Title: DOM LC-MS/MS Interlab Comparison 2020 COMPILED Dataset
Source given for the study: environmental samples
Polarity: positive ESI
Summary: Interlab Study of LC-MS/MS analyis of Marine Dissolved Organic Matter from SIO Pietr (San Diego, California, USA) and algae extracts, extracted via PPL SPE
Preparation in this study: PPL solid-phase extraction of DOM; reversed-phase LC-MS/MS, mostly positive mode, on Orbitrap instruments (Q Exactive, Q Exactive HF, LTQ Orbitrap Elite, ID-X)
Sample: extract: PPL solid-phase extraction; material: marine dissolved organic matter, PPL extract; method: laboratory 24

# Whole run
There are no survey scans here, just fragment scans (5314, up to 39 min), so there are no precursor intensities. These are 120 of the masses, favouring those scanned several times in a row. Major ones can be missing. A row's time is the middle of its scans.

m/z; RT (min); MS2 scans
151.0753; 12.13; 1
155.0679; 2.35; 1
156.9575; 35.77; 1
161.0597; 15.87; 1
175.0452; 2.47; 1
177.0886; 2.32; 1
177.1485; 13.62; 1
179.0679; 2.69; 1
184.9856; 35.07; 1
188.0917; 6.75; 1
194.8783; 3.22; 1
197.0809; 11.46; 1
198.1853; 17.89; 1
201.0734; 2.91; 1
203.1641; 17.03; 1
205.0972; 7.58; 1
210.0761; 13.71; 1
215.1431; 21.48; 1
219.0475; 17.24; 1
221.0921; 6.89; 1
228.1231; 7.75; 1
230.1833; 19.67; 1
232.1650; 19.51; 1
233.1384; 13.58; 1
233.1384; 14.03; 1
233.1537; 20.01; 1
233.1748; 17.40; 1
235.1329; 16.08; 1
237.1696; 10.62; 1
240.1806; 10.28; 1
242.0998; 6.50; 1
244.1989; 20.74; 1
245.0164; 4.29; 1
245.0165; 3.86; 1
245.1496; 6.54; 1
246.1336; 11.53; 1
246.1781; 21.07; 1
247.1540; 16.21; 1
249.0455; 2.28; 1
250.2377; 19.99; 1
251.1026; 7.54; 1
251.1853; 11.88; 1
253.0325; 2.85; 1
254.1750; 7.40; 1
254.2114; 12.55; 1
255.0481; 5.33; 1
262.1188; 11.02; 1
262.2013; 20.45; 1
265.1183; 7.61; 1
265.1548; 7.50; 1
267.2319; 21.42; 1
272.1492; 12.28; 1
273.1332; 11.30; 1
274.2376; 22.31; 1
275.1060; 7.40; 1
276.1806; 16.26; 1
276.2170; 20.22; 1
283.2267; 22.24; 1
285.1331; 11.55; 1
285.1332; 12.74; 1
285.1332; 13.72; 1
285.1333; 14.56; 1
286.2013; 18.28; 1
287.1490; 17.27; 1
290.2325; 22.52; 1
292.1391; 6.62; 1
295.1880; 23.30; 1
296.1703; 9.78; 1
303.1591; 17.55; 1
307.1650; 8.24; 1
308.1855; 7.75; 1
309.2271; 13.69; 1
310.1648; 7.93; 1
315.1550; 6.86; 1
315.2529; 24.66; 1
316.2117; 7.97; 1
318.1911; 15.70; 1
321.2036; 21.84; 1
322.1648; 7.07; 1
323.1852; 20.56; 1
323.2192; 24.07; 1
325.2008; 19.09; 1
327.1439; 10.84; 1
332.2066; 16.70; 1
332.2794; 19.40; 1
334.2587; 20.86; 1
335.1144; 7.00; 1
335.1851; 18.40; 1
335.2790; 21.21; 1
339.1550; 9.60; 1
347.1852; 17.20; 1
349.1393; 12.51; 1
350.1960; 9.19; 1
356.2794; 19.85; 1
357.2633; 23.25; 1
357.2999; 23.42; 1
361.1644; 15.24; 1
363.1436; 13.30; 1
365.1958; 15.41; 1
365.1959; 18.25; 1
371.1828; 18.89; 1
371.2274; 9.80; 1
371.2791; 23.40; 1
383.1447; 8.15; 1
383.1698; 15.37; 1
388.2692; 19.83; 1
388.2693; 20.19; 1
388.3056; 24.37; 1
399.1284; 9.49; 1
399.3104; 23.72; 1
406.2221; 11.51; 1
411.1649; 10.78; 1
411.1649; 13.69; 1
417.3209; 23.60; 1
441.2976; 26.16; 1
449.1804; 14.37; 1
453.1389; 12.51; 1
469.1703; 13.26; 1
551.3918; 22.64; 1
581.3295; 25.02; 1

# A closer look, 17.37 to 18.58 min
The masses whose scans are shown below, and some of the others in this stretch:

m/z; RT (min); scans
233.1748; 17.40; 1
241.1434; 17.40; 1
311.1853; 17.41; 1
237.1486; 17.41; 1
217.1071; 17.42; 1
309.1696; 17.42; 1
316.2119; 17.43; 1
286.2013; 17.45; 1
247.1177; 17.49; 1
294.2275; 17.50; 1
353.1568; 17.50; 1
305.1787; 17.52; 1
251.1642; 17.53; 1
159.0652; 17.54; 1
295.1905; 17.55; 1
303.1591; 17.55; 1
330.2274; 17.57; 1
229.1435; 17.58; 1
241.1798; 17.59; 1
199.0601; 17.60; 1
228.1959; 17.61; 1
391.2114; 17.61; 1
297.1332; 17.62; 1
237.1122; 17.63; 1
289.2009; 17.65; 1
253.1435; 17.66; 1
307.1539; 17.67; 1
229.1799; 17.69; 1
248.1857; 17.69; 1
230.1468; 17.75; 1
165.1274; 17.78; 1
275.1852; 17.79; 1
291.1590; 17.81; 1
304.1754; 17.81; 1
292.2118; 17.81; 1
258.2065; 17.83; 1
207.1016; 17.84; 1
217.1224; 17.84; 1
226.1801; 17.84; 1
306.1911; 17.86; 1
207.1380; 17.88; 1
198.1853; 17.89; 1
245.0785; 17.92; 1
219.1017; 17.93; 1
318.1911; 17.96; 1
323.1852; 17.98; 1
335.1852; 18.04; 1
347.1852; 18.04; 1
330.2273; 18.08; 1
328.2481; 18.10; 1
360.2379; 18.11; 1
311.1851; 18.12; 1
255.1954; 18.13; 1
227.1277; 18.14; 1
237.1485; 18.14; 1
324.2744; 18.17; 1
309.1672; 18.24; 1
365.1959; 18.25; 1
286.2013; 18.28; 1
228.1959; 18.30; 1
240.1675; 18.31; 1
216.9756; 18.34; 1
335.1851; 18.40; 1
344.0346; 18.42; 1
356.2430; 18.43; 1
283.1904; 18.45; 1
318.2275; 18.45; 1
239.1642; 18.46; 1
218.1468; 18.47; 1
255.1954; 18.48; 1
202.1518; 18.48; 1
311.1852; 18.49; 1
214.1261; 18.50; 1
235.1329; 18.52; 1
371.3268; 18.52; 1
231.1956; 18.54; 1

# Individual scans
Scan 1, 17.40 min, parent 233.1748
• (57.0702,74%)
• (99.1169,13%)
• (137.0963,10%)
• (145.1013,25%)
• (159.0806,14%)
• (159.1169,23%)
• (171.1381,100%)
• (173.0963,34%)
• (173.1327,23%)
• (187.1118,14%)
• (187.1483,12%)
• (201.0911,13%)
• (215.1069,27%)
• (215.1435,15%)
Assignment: Ion C12H25O4+, likely [M+H]+ of C12H24O4; structure open.
Fragment ions: 57.0702 = C4H9+; 99.1169 = C7H15+; 137.0963 = C9H13O+; 145.1013 = C11H13+; 171.1381 = C10H19O2+ (C2H6O2 lost)

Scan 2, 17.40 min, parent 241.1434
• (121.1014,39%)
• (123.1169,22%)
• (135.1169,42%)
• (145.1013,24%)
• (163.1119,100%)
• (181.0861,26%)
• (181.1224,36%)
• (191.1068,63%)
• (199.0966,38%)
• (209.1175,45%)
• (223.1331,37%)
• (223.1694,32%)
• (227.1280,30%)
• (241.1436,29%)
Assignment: The ion is C13H21O4+. This scan alone may not settle the call.
Fragment ions: 121.1014 = C9H13+; 123.1169 = C9H15+; 135.1169 = C10H15+; 145.1013 = C11H13+; 163.1119 = C11H15O+ (C2H6O3 lost); 181.0861 = C10H13O3+ (C3H8O lost); 181.1224 = C11H17O2+ (C2H4O2 lost); 191.1068 = C12H15O2+; 199.0966 = C10H15O4+ (C3H6 lost); 209.1175 = C12H17O3+ (CH4O lost); 223.1331 = C13H19O3+ (H2O lost); 227.1280 = C12H19O4+ (CH2 lost); 241.1436 = C13H21O4+ precursor

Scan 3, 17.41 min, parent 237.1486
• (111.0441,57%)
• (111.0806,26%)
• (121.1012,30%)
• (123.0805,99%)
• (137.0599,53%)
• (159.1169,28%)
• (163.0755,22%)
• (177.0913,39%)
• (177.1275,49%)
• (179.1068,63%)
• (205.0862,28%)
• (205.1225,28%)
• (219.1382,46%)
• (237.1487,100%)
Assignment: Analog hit: Eremofortin B | C=C(C)C1CC2(C)C(=CC1=O)C1OC1C(O)C2C | [M+H]+ | delta -12.0000 | -C. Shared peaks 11, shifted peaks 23. Ion C14H21O3+, neutral C14H20O3. Treat the relationship as a lead only.
Fragment ions: 111.0806 = C7H11O+; 121.1012 = C9H13+; 123.0805 = C8H11O+; 137.0599 = C8H9O2+; 159.1169 = C12H15+ (C2H6O3 lost); 163.0755 = C10H11O2+ (C4H10O lost); 177.0913 = C11H13O2+ (C3H8O lost); 177.1275 = C12H17O+ (C2H4O2 lost); 179.1068 = C11H15O2+ (C3H6O lost); 219.1382 = C14H19O2+ (H2O lost); 237.1487 = C14H21O3+ precursor

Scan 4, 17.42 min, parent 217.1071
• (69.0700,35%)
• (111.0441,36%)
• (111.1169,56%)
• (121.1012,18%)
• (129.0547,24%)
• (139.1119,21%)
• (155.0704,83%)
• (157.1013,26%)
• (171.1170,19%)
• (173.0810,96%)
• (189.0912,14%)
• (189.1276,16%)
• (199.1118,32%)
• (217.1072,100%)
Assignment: Ion formula probably C10H17O5+.
Possible structures for C10H16O5 [M+H]+ (probability): Lactone G (AA-DEG), O=C1CCCCC(=O)OCCOCCO1 (0.19); something else (0.81)
Fragment ions: 69.0700 = C5H9+; 111.0441 = C6H7O2+; 111.1169 = C8H15+; 121.1012 = C9H13+ (CH4O5 lost); 129.0547 = C6H9O3+ (C4H8O2 lost); 139.1119 = C9H15O+ (CH2O4 lost); 155.0704 = C8H11O3+ (C2H6O2 lost); 173.0810 = C8H13O4+ (C2H4O lost); 217.1072 = C10H17O5+ precursor

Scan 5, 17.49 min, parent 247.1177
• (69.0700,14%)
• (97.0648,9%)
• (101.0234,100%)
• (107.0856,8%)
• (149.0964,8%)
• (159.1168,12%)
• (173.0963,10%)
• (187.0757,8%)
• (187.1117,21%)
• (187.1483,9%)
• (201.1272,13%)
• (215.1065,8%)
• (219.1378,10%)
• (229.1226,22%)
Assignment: Ion C11H19O6+, likely [M+H]+ of C11H18O6; structure open.
Fragment ions: 69.0700 = C5H9+; 97.0648 = C6H9O+; 101.0234 = C4H5O3+; 107.0856 = C8H11+; 149.0964 = C10H13O+

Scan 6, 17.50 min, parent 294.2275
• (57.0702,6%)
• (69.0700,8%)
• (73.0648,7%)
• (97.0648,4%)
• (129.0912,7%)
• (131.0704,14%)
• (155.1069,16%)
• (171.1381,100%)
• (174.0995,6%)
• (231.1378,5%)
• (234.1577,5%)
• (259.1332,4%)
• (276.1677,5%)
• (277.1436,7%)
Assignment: Ion formula probably C14H32NO5+. This ion alone may not settle the call. Some main peaks are unassigned, so the spectrum may be mixed.

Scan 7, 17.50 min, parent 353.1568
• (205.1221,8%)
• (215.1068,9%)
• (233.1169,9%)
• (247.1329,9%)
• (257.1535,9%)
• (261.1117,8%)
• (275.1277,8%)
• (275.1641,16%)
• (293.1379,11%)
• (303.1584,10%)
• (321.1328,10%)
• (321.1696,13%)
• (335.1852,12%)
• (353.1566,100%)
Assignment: Reads as calcium adduct ion (CaC16H29N2O2S+).

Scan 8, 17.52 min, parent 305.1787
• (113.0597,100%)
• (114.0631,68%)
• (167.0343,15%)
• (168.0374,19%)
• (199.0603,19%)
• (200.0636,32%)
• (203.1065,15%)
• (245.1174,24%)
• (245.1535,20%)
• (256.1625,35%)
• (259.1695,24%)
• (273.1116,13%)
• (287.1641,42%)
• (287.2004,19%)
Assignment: By mass alone: 113.0597 C6H9O2+. No formula scored well. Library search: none.

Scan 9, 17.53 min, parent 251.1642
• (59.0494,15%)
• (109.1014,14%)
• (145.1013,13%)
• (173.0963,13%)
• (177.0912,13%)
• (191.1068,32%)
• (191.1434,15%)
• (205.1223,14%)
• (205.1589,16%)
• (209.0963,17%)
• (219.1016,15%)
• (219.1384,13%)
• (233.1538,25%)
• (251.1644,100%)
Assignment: Ion C15H23O3+, likely [M+H]+ of C15H22O3; structure open.
Fragment ions: 59.0494 = C3H7O+; 109.1014 = C8H13+; 145.1013 = C11H13+; 173.0963 = C12H13O+; 177.0912 = C11H13O2+ (C4H10O lost); 191.1068 = C12H15O2+ (C3H8O lost); 191.1434 = C13H19O+ (C2H4O2 lost); 205.1223 = C13H17O2+ (C2H6O lost); 205.1589 = C14H21O+ (CH2O2 lost); 219.1384 = C14H19O2+ (CH4O lost); 233.1538 = C15H21O2+ (H2O lost); 251.1644 = C15H23O3+ precursor

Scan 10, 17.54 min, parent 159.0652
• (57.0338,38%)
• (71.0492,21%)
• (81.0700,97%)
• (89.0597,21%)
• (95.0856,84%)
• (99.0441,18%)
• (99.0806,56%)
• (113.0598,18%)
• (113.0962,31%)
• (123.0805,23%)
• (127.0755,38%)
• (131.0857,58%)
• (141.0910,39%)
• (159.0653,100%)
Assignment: Ion C7H11O4+, likely [M+H]+ of C7H10O4; structure open.
Fragment ions: 57.0338 = C3H5O+; 71.0492 = C4H7O+ (C3H4O3 lost); 81.0700 = C6H9+ (CH2O4 lost); 89.0597 = C4H9O2+ (C3H2O2 lost); 99.0441 = C5H7O2+ (C2H4O2 lost); 113.0598 = C6H9O2+ (CH2O2 lost); 159.0653 = C7H11O4+ precursor

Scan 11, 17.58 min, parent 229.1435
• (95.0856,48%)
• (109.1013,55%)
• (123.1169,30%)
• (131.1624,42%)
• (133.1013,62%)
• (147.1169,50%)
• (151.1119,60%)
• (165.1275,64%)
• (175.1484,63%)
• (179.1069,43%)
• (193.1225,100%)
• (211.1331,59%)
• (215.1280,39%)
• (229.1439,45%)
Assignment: Ion C12H21O4+, likely [M+H]+ of C12H20O4; structure open.
Fragment ions: 95.0856 = C7H11+; 109.1013 = C8H13+; 123.1169 = C9H15+; 133.1013 = C10H13+; 147.1169 = C11H15+; 151.1119 = C10H15O+ (C2H6O3 lost); 165.1275 = C11H17O+ (CH2O2 + H2O lost); 179.1069 = C11H15O2+; 193.1225 = C12H17O2+ (2 H2O lost); 211.1331 = C12H19O3+ (H2O lost); 215.1280 = C11H19O4+ (CH2 lost); 229.1439 = C12H21O4+ precursor

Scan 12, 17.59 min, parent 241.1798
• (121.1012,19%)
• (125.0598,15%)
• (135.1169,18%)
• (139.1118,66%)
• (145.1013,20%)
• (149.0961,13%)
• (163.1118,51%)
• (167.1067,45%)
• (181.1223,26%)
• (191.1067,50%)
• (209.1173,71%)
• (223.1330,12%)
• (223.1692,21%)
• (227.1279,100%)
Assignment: The ion is C14H25O3+.
Fragment ions: 121.1012 = C9H13+; 125.0598 = C7H9O2+; 135.1169 = C10H15+; 139.1118 = C9H15O+; 145.1013 = C11H13+; 163.1118 = C11H15O+; 167.1067 = C10H15O2+ (C4H10O lost); 181.1223 = C11H17O2+ (C3H8O lost); 223.1692 = C14H23O2+ (H2O lost)

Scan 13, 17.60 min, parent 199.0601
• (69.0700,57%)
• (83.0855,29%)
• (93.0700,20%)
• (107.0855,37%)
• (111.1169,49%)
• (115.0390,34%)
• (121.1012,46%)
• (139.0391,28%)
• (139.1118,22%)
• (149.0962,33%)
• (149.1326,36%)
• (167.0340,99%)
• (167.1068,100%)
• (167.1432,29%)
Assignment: Ion C9H11O5+, likely [M+H]+ of C9H10O5; structure open.
Fragment ions: 69.0700 = C5H9+; 83.0855 = C6H11+; 93.0700 = C7H9+; 115.0390 = C5H7O3+ (C4H4O2 lost); 139.0391 = C7H7O3+ (C2H4O2 lost); 167.0340 = C8H7O4+ (CH4O lost)

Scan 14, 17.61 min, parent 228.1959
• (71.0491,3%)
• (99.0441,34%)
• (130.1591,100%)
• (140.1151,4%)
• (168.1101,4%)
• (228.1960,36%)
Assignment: Ion C13H26NO2+, likely [M+H]+ of C13H25NO2; structure open.
Possible structures for C13H25NO2 [M+H]+ (probability): N-octyl-4-oxopentanamide, CCCCCCCCNC(=O)CCC(C)=O (0.35); something else (0.65)
Fragment ions: 99.0441 = C5H7O2+; 130.1591 = C8H20N+ (C5H6O2 lost); 228.1960 = C13H26NO2+ precursor

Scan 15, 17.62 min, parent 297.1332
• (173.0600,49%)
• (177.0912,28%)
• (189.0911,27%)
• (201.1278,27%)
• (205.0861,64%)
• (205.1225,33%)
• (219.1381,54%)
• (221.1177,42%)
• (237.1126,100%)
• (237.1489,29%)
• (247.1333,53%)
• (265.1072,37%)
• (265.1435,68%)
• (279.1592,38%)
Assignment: Ion C15H21O6+, likely [M+H]+ of C15H20O6; structure open.
Fragment ions: 177.0912 = C11H13O2+; 189.0911 = C12H13O2+; 201.1278 = C14H17O+ (CH4O5 lost); 205.0861 = C12H13O3+ (C3H8O3 lost); 205.1225 = C13H17O2+ (C2H4O4 lost); 219.1381 = C14H19O2+ (CH2O4 lost); 221.1177 = C13H17O3+ (C2H4O3 lost); 237.1126 = C13H17O4+ (C2H4O2 lost); 265.1072 = C14H17O5+ (CH4O lost)

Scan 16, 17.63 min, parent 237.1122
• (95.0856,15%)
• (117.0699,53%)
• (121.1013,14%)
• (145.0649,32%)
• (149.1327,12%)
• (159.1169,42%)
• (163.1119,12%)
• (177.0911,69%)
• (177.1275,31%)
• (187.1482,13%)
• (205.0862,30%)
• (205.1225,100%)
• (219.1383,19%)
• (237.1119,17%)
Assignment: The ion is C13H17O4+.
Fragment ions: 95.0856 = C7H11+; 117.0699 = C9H9+; 121.1013 = C9H13+; 145.0649 = C10H9O+ (C3H8O3 lost); 149.1327 = C11H17+ (C2O4 lost); 159.1169 = C12H15+ (CH2O4 lost); 163.1119 = C11H15O+ (C2H2O3 lost); 177.0911 = C11H13O2+ (C2H4O2 lost); 205.0862 = C12H13O3+ (CH4O lost); 237.1119 = C13H17O4+ precursor

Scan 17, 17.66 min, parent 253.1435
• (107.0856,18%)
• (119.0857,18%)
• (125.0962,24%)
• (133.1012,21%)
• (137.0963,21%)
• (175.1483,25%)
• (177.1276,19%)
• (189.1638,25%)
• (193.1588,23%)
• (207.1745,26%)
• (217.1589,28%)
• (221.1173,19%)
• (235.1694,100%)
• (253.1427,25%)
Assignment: Ion formula probably C14H21O4+.
Possible structures for C14H20O4 [M+H]+ (probability): 7,8a-diacetyl-4a-methyl-3,4,5,6,7,8-hexahydrochromen-2-one, CC(=O)C1CCC2(C)CCC(=O)OC2(C(C)=O)C1 (0.10); something else (0.90)
Fragment ions: 107.0856 = C8H11+; 119.0857 = C9H11+; 125.0962 = C8H13O+; 133.1012 = C10H13+; 137.0963 = C9H13O+; 175.1483 = C13H19+ (CH2O4 lost); 177.1276 = C12H17O+ (C2H4O3 lost); 221.1173 = C13H17O3+ (CH4O lost); 253.1427 = C14H21O4+ precursor

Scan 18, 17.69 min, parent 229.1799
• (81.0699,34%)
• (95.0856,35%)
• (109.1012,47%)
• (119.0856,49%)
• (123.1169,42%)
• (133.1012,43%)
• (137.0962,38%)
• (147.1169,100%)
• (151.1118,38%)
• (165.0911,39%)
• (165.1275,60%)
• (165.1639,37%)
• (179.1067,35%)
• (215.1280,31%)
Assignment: Ion C13H25O3+, likely [M+H]+ of C13H24O3; structure open.
Fragment ions: 81.0699 = C6H9+; 95.0856 = C7H11+; 109.1012 = C8H13+; 119.0856 = C9H11+; 123.1169 = C9H15+; 133.1012 = C10H13+; 147.1169 = C11H15+; 151.1118 = C10H15O+; 165.1275 = C11H17O+; 165.1639 = C12H21+ (CH2O2 + H2O lost)

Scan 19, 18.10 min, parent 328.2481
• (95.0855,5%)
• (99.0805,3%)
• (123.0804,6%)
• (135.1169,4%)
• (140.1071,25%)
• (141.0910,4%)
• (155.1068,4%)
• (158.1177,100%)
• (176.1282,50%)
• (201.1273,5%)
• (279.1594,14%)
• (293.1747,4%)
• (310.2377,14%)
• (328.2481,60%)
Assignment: Level 3: C18H33NO4 | [M+H]+ | CC(C)CC1NC(=O)CCCCCCCC(C)OC(=O)CC1O or isomer.
Fragment ions: 123.0804 = C8H11O+; 135.1169 = C10H15+; 140.1071 = C8H14NO+; 158.1177 = C8H16NO2+; 176.1282 = C8H18NO3+; 310.2377 = C18H32NO3+ (H2O lost); 328.2481 = C18H34NO4+ precursor

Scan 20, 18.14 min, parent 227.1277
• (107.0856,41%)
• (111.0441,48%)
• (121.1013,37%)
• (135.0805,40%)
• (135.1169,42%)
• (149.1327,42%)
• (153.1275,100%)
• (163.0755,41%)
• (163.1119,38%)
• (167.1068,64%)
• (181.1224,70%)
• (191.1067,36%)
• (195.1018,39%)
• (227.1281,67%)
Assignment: The ion is C12H19O4+.
Fragment ions: 107.0856 = C8H11+; 111.0441 = C6H7O2+; 121.1013 = C9H13+; 135.0805 = C9H11O+ (C3H8O3 lost); 135.1169 = C10H15+ (C2H4O4 lost); 149.1327 = C11H17+ (CH2O4 lost); 153.1275 = C10H17O+ (C2H2O3 lost); 163.0755 = C10H11O2+; 163.1119 = C11H15O+ (CH2O2 + H2O lost); 167.1068 = C10H15O2+ (C2H4O2 lost); 181.1224 = C11H17O2+ (CH2O2 lost); 191.1067 = C12H15O2+ (2 H2O lost); 195.1018 = C11H15O3+ (CH4O lost); 227.1281 = C12H19O4+ precursor

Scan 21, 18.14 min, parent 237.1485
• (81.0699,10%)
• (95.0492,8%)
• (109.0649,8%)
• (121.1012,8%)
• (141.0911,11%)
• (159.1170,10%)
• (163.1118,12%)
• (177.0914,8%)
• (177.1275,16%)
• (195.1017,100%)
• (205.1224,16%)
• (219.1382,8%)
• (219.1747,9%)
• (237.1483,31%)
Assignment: The ion is C14H21O3+.
Fragment ions: 81.0699 = C6H9+; 95.0492 = C6H7O+; 109.0649 = C7H9O+; 121.1012 = C9H13+; 141.0911 = C8H13O2+ (C6H8O lost); 159.1170 = C12H15+ (C2H6O3 lost); 163.1118 = C11H15O+ (C3H6O2 lost); 177.0914 = C11H13O2+ (C3H8O lost); 177.1275 = C12H17O+ (C2H4O2 lost); 195.1017 = C11H15O3+ (C3H6 lost); 205.1224 = C13H17O2+ (CH4O lost); 219.1382 = C14H19O2+ (H2O lost); 237.1483 = C14H21O3+ precursor

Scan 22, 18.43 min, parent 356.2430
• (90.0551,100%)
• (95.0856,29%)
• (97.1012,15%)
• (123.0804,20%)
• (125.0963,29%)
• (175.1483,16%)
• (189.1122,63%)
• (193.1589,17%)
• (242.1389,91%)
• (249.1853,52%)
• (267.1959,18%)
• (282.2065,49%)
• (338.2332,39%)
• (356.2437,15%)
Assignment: Ion C19H34NO5+, likely [M+H]+ of C19H33NO5; structure open. Class: Carboxylic acids and derivatives.
Fragment ions: 90.0551 = C3H8NO2+; 95.0856 = C7H11+; 97.1012 = C7H13+; 123.0804 = C8H11O+; 125.0963 = C8H13O+; 175.1483 = C13H19+; 189.1122 = C9H17O4+; 193.1589 = C13H21O+; 242.1389 = C12H20NO4+; 249.1853 = C16H25O2+; 267.1959 = C16H27O3+ (C3H7NO2 lost); 282.2065 = C16H28NO3+ (C3H6O2 lost); 338.2332 = C19H32NO4+ (H2O lost); 356.2437 = C19H34NO5+ precursor

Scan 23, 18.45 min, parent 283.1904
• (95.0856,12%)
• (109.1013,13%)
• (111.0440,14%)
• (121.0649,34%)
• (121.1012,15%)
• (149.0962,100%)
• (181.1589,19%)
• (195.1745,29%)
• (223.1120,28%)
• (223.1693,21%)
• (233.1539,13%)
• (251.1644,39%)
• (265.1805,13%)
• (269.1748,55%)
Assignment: The ion is C16H27O4+.
Fragment ions: 95.0856 = C7H11+; 109.1013 = C8H13+; 111.0440 = C6H7O2+; 121.0649 = C8H9O+; 121.1012 = C9H13+; 149.0962 = C10H13O+; 181.1589 = C12H21O+; 195.1745 = C13H23O+ (C3H4O3 lost); 223.1693 = C14H23O2+ (C2H4O2 lost); 233.1539 = C15H21O2+; 251.1644 = C15H23O3+ (CH4O lost); 265.1805 = C16H25O3+ (H2O lost); 269.1748 = C15H25O4+ (CH2 lost)

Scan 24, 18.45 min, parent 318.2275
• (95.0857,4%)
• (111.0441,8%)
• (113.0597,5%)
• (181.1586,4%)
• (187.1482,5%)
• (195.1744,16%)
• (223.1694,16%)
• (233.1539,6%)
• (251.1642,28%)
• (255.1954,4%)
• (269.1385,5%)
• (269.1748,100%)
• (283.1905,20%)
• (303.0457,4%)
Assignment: The ion is C16H32NO5+.
Fragment ions: 95.0857 = C7H11+; 111.0441 = C6H7O2+; 113.0597 = C6H9O2+; 181.1586 = C12H21O+; 187.1482 = C14H19+; 195.1744 = C13H23O+; 223.1694 = C14H23O2+; 233.1539 = C15H21O2+; 251.1642 = C15H23O3+; 269.1748 = C15H25O4+; 283.1905 = C16H27O4+ (H2O + NH3 lost)

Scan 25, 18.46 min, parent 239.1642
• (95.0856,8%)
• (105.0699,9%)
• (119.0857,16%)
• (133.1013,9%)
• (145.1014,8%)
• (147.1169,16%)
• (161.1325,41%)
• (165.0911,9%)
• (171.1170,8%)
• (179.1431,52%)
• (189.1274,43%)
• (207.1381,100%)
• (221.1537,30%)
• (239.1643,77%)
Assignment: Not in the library, but it fragments like Methyl jasmonate (CCC=CCC1C(=O)CCC1CC(=O)OC) offset by +14.0157 = +CH2. 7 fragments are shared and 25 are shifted. So [M+H]+ of C14H22O3. Likely change: one more CH2 (methylated form or homolog). The link is tentative.
Fragment ions: 95.0856 = C7H11+; 105.0699 = C8H9+; 119.0857 = C9H11+; 133.1013 = C10H13+; 145.1014 = C11H13+; 147.1169 = C11H15+ (C3H8O3 lost); 161.1325 = C12H17+ (C2H6O3 lost); 165.0911 = C10H13O2+ (C4H10O lost); 179.1431 = C12H19O+ (C2H4O2 lost); 189.1274 = C13H17O+; 207.1381 = C13H19O2+ (CH4O lost); 221.1537 = C14H21O2+ (H2O lost); 239.1643 = C14H23O3+ precursor

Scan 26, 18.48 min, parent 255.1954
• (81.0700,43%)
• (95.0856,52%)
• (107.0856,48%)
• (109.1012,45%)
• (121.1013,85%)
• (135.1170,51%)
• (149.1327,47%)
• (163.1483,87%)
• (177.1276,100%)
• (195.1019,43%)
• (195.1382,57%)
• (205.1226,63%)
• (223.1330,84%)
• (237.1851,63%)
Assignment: The ion is C15H27O3+.
Fragment ions: 81.0700 = C6H9+; 95.0856 = C7H11+; 107.0856 = C8H11+; 109.1012 = C8H13+; 121.1013 = C9H13+; 135.1170 = C10H15+; 149.1327 = C11H17+; 163.1483 = C12H19+ (C3H8O3 lost); 177.1276 = C12H17O+; 195.1382 = C12H19O2+ (C3H8O lost); 237.1851 = C15H25O2+ (H2O lost)

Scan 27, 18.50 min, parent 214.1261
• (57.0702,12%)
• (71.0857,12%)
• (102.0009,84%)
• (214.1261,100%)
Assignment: The ion is C11H20NOS+.
Fragment ions: 57.0702 = C4H9+; 71.0857 = C5H11+; 102.0009 = C3H4NOS+; 214.1261 = C11H20NOS+ precursor

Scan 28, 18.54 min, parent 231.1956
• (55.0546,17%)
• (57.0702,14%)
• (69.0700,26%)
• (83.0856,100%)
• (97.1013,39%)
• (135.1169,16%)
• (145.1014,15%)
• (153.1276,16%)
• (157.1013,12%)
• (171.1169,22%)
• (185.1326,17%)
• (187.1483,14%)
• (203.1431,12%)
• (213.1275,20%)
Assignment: Ion C13H27O3+, likely [M+H]+ of C13H26O3; structure open.
Fragment ions: 55.0546 = C4H7+; 57.0702 = C4H9+; 69.0700 = C5H9+; 83.0856 = C6H11+; 97.1013 = C7H13+; 135.1169 = C10H15+; 153.1276 = C10H17O+

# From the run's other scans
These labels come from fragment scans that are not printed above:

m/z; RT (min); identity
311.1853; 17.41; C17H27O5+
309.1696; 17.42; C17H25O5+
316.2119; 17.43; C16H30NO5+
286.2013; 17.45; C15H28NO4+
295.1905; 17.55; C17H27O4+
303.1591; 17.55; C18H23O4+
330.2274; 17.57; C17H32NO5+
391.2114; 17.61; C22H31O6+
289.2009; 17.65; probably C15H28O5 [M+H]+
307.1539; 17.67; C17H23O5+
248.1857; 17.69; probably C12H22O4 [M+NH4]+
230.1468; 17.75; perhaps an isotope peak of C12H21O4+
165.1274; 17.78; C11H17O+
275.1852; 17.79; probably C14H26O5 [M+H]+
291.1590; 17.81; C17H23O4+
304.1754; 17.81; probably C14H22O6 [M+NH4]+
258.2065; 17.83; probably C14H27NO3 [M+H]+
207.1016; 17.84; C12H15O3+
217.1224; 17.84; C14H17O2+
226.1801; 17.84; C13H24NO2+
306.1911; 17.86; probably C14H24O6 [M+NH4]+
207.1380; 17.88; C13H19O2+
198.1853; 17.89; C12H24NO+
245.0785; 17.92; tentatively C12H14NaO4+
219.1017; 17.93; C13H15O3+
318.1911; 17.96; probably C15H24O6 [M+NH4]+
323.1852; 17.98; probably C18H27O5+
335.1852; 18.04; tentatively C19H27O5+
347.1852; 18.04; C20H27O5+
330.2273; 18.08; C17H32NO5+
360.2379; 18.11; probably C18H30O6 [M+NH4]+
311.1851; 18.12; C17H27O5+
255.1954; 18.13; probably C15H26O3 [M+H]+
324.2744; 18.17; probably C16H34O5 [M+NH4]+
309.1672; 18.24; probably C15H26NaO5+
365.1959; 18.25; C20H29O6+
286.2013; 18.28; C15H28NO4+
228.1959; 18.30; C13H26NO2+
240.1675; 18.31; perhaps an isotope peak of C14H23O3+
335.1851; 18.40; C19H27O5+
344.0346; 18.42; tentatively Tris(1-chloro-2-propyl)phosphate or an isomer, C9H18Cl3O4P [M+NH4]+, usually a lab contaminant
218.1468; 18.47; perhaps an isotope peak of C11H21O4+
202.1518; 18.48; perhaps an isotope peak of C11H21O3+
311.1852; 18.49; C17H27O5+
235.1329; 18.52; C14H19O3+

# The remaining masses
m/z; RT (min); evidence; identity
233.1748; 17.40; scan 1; probably C12H24O4 [M+H]+
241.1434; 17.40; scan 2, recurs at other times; probably C13H21O4+ (perhaps background, or a peak's tail)
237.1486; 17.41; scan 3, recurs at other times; probably C14H20O3 [M+H]+ (perhaps background, or a peak's tail)
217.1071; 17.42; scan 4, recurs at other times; tentatively C10H17O5+ (perhaps background, or a peak's tail)
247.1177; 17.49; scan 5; probably C11H18O6 [M+H]+
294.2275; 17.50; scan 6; tentatively C14H32NO5+ (the spectrum may be mixed)
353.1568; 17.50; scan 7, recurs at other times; probably a calcium adduct ion (perhaps background, or a peak's tail)
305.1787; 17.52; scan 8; not assigned
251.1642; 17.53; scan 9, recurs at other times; probably C15H22O3 [M+H]+ (perhaps background, or a peak's tail)
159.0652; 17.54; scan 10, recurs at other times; probably C7H10O4 [M+H]+ (perhaps background, or a peak's tail)
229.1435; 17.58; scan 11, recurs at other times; probably C12H20O4 [M+H]+ (perhaps background, or a peak's tail)
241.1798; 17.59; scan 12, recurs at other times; C14H25O3+ (perhaps background, or a peak's tail)
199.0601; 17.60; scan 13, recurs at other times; probably C9H10O5 [M+H]+ (perhaps background, or a peak's tail)
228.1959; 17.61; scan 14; probably C13H25NO2 [M+H]+
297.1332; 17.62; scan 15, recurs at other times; probably C15H20O6 [M+H]+ (perhaps background, or a peak's tail)
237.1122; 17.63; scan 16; C13H17O4+
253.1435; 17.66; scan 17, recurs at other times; tentatively C14H21O4+ (perhaps background, or a peak's tail)
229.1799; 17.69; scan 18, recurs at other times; probably C13H24O3 [M+H]+ (perhaps background, or a peak's tail)
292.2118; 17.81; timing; probably [M+NH4]+ of the molecule that gives 275.1852 (C14H26O5)
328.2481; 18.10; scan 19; tentatively CC(C)CC1NC(=O)CCCCCCCC(C)OC(=O)CC1O or an isomer, C18H33NO4 [M+H]+
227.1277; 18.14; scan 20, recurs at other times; C12H19O4+ (perhaps background, or a peak's tail)
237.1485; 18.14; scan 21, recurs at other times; C14H21O3+ (perhaps background, or a peak's tail)
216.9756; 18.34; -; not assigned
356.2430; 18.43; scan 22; probably C19H33NO5 [M+H]+
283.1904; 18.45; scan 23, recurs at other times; C16H27O4+ (perhaps background, or a peak's tail)
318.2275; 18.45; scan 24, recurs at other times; C16H32NO5+ (perhaps background, or a peak's tail)
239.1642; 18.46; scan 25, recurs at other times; probably C14H22O3 [M+H]+ (perhaps background, or a peak's tail)
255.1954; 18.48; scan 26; C15H27O3+
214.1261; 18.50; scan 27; C11H20NOS+
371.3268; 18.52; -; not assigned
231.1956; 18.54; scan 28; probably C13H26O3 [M+H]+

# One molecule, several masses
- At 17.79 min, 2 masses probably come from one molecule, C14H26O5: 275.1852 [M+H]+ and 292.2118 [M+NH4]+.